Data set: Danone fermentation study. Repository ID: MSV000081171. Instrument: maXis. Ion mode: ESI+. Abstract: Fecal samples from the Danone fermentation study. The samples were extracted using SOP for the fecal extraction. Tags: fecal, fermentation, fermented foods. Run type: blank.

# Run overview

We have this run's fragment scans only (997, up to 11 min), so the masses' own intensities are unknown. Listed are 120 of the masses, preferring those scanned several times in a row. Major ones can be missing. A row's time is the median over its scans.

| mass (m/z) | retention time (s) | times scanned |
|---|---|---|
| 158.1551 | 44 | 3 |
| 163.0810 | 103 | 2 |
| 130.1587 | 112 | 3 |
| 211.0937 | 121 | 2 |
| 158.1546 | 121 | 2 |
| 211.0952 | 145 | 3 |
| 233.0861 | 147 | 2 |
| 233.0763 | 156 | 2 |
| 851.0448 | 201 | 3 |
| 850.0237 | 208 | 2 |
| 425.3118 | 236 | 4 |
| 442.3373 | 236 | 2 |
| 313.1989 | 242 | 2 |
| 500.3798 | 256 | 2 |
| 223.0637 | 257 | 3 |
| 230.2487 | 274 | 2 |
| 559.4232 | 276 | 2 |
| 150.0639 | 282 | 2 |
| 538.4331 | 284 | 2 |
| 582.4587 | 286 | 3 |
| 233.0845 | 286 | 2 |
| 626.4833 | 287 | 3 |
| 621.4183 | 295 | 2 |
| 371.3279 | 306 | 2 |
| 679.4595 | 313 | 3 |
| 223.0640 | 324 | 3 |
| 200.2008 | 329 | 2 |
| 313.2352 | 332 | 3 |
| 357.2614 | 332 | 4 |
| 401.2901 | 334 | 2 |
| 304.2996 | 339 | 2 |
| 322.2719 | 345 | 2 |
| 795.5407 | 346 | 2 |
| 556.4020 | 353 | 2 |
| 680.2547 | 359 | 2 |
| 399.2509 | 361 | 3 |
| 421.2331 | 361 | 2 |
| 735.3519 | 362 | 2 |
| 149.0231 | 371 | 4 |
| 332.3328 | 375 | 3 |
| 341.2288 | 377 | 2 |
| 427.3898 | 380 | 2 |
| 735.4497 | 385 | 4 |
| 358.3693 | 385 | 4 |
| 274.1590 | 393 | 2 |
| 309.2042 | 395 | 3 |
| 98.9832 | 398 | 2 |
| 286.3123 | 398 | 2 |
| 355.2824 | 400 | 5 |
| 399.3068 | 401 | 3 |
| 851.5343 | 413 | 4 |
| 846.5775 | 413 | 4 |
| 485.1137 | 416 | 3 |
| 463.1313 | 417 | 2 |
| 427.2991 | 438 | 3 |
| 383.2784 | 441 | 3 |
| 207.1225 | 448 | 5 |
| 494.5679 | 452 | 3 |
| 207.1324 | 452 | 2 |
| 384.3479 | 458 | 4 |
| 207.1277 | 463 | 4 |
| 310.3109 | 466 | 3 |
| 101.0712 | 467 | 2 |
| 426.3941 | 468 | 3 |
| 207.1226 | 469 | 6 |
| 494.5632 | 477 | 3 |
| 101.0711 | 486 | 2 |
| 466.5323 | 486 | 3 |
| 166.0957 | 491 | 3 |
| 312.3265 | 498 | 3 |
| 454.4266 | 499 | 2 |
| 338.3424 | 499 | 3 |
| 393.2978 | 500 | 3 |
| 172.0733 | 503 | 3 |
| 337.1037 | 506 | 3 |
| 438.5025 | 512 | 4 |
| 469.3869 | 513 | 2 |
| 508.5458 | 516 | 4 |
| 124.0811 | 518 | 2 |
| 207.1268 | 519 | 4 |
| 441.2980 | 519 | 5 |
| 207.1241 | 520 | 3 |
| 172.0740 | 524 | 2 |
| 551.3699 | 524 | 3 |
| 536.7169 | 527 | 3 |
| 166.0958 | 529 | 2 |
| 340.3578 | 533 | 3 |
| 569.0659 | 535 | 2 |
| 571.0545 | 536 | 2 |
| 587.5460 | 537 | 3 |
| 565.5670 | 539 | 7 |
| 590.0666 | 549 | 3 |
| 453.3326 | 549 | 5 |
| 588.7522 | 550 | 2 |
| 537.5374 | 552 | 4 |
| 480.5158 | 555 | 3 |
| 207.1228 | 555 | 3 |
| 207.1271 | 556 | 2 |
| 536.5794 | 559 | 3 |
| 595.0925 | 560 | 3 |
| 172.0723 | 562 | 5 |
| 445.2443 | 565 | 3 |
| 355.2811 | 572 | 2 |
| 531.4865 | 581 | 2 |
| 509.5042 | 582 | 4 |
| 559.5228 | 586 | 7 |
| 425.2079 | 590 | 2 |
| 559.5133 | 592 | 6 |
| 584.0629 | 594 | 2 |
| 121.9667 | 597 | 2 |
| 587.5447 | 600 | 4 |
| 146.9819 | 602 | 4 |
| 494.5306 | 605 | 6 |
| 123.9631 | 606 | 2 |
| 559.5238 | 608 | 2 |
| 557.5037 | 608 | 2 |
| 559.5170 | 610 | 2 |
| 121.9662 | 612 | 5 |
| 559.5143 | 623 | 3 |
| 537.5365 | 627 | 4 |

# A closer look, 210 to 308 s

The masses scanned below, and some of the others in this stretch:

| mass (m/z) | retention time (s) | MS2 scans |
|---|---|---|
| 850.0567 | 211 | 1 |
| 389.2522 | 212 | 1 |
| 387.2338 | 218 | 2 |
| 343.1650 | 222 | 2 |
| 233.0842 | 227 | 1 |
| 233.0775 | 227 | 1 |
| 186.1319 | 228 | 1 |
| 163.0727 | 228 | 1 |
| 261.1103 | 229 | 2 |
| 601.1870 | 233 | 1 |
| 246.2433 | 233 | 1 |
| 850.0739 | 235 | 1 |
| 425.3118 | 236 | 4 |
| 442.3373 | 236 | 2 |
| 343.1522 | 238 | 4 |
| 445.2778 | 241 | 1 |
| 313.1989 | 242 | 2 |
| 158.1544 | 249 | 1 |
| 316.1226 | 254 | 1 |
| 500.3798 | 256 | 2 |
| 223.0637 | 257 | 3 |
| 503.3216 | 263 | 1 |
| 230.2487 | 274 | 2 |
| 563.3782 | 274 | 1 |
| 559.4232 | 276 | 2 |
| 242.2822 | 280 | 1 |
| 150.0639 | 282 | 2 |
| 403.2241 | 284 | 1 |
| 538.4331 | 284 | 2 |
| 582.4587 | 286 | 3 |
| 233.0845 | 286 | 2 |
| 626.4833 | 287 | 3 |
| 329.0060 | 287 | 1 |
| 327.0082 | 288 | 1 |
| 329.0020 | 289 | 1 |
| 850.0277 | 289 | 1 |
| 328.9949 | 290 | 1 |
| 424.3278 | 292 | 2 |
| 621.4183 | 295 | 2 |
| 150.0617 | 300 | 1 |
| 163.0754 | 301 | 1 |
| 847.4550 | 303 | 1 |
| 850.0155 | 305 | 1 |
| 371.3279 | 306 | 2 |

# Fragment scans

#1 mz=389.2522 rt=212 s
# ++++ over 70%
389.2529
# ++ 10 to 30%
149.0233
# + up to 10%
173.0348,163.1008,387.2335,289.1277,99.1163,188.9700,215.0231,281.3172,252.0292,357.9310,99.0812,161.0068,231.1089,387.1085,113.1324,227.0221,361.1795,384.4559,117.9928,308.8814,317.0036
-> Fragments with one fitting formula: 113.1324 C8H17+, 99.1163 C7H15+, 99.0812 C6H11O+.

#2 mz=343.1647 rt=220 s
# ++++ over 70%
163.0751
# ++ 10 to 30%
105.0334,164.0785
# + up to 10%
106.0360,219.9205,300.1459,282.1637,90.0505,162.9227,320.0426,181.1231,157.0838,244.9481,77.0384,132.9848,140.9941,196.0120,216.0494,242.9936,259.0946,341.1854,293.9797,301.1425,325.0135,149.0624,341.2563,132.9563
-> Tentative formulas, best first: C19H23N2O4+ 0.67. Top candidate: [M+H]+ of C19H22N2O4. Assuming C19H23N2O4+: assigned ions: 163.0751 C10H11O2+, 105.0334 C7H5O+.

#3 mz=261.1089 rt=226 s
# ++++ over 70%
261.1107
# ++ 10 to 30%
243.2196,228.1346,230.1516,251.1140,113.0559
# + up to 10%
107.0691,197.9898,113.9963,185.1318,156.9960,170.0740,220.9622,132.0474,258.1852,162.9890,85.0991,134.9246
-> Tentative composition C13H18NaO4+. This ion alone may not settle the call.

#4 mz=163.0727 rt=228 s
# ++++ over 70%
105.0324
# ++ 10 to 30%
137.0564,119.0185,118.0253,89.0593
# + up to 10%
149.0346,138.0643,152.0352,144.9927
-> Fragments with one fitting formula: 89.0593 C4H9O2+.

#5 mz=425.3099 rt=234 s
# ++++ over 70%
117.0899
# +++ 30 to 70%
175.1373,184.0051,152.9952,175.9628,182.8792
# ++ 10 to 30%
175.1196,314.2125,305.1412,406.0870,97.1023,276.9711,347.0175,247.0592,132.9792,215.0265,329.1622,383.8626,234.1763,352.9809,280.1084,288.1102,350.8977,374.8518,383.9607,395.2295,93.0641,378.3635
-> [M+H]+ of C21H44O8; best candidate, uncertain: PPG (7), CC(O)COC(C)COC(C)COC(C)COC(C)COC(C)COC(C)CO.

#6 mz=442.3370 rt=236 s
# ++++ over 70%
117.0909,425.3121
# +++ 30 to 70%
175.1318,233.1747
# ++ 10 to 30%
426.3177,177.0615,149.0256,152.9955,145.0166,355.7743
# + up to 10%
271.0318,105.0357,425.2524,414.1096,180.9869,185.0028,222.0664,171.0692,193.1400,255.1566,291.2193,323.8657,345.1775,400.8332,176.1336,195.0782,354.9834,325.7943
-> Appears at about the same time as scan 5, and the two masses fit one molecule, C21H44O8, as [M+H]+ there and [M+NH4]+ here. [M+NH4]+ of C21H44O8; best candidate, uncertain: PPG (7), CC(O)COC(C)COC(C)COC(C)COC(C)COC(C)COC(C)CO. Confidence 0.60. Likely class: Organooxygen compounds.
Candidates for C21H44O8 [M+NH4]+, with the chance of each:
  PPG (7), CC(O)COC(C)COC(C)COC(C)COC(C)COC(C)COC(C)CO (60%)
  other (40%)
Peak formulas, by exact mass:
  425.3121: C21H45O8+ (NH3 lost)
  233.1747: C12H25O4+
  175.1318: C9H19O3+
  117.0909: C6H13O2+

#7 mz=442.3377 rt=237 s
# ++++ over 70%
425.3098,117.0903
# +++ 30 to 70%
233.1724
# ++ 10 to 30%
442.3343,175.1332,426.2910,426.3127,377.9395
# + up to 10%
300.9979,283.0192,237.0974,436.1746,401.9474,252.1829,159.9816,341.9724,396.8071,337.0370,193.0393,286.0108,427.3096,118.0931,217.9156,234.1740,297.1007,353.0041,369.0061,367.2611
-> Appears at about the same time as scan 5, and together they fit one molecule, C21H44O8, as [M+H]+ there and [M+NH4]+ here. Tentatively PPG (7), CC(O)COC(C)COC(C)COC(C)COC(C)COC(C)COC(C)CO or a related isomer (C21H44O8, [M+NH4]+). Confidence 0.58.
Candidates for C21H44O8 [M+NH4]+, with the chance of each:
  PPG (7), CC(O)COC(C)COC(C)COC(C)COC(C)COC(C)COC(C)CO (31%)
  other (69%)
Peak formulas, by exact mass:
  442.3343: C21H48NO8+ precursor
  425.3098: C21H45O8+ (NH3 lost)
  237.0974: C9H17O7+
  175.1332: C9H19O3+
  117.0903: C6H13O2+

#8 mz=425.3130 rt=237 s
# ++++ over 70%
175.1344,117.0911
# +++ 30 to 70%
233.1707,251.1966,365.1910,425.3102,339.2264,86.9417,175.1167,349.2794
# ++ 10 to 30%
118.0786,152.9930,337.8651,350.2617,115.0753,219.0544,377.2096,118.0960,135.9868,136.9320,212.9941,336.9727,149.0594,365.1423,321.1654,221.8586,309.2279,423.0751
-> Fragments with one fitting formula: 117.0911 C6H13O2+, 115.0753 C6H11O2+.

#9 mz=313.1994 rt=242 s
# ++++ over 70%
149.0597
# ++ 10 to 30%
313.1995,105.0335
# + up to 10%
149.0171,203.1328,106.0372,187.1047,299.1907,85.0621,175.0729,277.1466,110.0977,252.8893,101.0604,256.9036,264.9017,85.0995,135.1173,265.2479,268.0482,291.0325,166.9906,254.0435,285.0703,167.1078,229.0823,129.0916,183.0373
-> Tentative formulas, best first: C17H29O5+ 0.24.

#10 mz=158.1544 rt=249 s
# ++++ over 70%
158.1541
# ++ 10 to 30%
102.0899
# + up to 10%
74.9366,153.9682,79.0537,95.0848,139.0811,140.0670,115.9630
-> Tentative composition C9H20NO+.

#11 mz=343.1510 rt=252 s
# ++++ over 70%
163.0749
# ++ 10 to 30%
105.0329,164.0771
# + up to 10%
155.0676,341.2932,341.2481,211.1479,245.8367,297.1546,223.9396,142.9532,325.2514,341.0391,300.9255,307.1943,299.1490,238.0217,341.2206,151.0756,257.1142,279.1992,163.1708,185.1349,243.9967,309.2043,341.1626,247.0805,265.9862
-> Not annotated.

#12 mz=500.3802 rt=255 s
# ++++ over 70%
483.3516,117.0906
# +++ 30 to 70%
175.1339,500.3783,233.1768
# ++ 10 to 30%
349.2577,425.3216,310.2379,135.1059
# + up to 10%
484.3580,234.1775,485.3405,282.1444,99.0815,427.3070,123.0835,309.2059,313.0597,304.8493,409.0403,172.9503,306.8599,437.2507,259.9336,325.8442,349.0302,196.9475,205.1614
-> The ion is C24H54NO9+. Confidence 0.96. Likely class: Organooxygen compounds. This scan alone may not settle the call.
Peak formulas, by exact mass:
  500.3783: C24H54NO9+ precursor
  483.3516: C24H51O9+ (NH3 lost)
  233.1768: C15H23NO+•
  117.0906: C6H13O2+

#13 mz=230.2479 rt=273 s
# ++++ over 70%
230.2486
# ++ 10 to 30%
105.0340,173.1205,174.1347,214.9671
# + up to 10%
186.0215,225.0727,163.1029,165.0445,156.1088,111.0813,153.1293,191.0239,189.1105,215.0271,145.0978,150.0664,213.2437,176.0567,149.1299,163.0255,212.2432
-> Tentative composition C14H32NO+.

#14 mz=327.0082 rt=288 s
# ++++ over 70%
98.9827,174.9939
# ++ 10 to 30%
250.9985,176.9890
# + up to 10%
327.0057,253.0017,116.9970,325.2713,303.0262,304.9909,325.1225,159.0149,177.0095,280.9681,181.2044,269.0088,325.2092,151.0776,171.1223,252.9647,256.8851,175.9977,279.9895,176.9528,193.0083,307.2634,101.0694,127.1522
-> The ion is C9H19Cl3O4P+.

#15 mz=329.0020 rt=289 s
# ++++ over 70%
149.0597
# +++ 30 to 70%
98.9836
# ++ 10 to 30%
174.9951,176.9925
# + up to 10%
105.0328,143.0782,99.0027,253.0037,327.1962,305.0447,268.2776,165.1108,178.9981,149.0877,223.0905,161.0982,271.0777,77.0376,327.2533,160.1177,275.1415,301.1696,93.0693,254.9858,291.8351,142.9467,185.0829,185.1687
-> Tentative composition C16H10O4PS+.

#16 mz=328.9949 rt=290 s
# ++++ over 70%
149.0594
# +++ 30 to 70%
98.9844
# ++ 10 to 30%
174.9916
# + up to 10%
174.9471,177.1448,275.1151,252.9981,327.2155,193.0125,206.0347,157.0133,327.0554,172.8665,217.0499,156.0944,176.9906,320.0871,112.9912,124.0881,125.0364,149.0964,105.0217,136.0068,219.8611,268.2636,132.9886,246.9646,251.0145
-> Tentative formulas, best first: C10H12NaO7P2+ 0.11.

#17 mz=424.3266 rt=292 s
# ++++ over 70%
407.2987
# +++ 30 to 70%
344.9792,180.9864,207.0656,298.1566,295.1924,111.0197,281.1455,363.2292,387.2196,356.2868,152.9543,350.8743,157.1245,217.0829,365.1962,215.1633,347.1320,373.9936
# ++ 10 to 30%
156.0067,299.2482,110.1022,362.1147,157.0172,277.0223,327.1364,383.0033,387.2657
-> Precursor loses NH3 to 407.2987.

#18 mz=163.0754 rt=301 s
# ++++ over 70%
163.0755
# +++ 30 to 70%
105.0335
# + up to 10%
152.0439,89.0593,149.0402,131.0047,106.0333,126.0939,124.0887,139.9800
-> C10H11O2+; most likely C10H10O2 as [M+H]+. No structure assigned.

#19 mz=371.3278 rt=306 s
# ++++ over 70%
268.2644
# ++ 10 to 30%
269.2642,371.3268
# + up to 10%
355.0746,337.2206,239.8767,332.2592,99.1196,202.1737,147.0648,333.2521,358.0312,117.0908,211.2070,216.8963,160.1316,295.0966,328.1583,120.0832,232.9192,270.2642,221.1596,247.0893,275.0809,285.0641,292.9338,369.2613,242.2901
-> Tentative formulas, best first: C21H43N2O3+ 0.13.

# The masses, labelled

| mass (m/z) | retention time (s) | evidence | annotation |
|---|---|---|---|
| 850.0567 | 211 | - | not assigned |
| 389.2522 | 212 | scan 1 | not assigned |
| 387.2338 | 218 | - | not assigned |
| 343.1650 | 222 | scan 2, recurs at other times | not assigned (perhaps background, or a peak's tail) |
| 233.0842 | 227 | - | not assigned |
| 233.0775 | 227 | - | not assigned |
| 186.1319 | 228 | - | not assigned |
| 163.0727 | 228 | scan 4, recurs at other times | not assigned (perhaps background, or a peak's tail) |
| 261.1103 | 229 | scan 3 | tentatively C13H18NaO4+ |
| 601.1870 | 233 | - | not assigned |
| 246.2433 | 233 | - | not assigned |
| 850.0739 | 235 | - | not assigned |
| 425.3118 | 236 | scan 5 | tentatively PPG (7), C21H44O8 [M+H]+, usually a lab contaminant |
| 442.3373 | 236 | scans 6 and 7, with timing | probably [M+NH4]+ of the molecule that gives 425.3118 (tentatively PPG (7)), usually a lab contaminant |
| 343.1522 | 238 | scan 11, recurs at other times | not assigned (perhaps background, or a peak's tail) |
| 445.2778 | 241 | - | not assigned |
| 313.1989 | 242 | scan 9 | not assigned |
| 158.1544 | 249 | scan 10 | tentatively C9H20NO+ |
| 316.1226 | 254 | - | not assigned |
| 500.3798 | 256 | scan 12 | probably C24H54NO9+ |
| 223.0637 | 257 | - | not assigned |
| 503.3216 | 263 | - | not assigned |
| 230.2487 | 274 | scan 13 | tentatively C14H32NO+ |
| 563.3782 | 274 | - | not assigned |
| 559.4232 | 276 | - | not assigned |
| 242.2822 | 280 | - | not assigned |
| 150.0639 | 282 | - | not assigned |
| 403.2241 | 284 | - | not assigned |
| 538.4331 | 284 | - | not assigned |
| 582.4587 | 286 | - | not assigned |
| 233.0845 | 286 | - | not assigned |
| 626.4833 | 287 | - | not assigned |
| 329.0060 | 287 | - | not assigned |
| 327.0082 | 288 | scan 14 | probably C9H19Cl3O4P+ |
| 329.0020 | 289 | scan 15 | tentatively C16H10O4PS+ |
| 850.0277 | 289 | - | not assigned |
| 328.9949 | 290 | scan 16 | not assigned |
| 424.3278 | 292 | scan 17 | not assigned |
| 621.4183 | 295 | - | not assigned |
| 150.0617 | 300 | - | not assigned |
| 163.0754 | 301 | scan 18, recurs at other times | probably C10H10O2 [M+H]+ (perhaps background, or a peak's tail) |
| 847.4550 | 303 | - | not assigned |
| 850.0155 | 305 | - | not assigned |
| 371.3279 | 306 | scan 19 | not assigned |

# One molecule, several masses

- At 236 s, 2 masses probably come from one molecule, tentatively PPG (7) (C21H44O8), usually a lab contaminant: 425.3118 [M+H]+ and 442.3373 [M+NH4]+.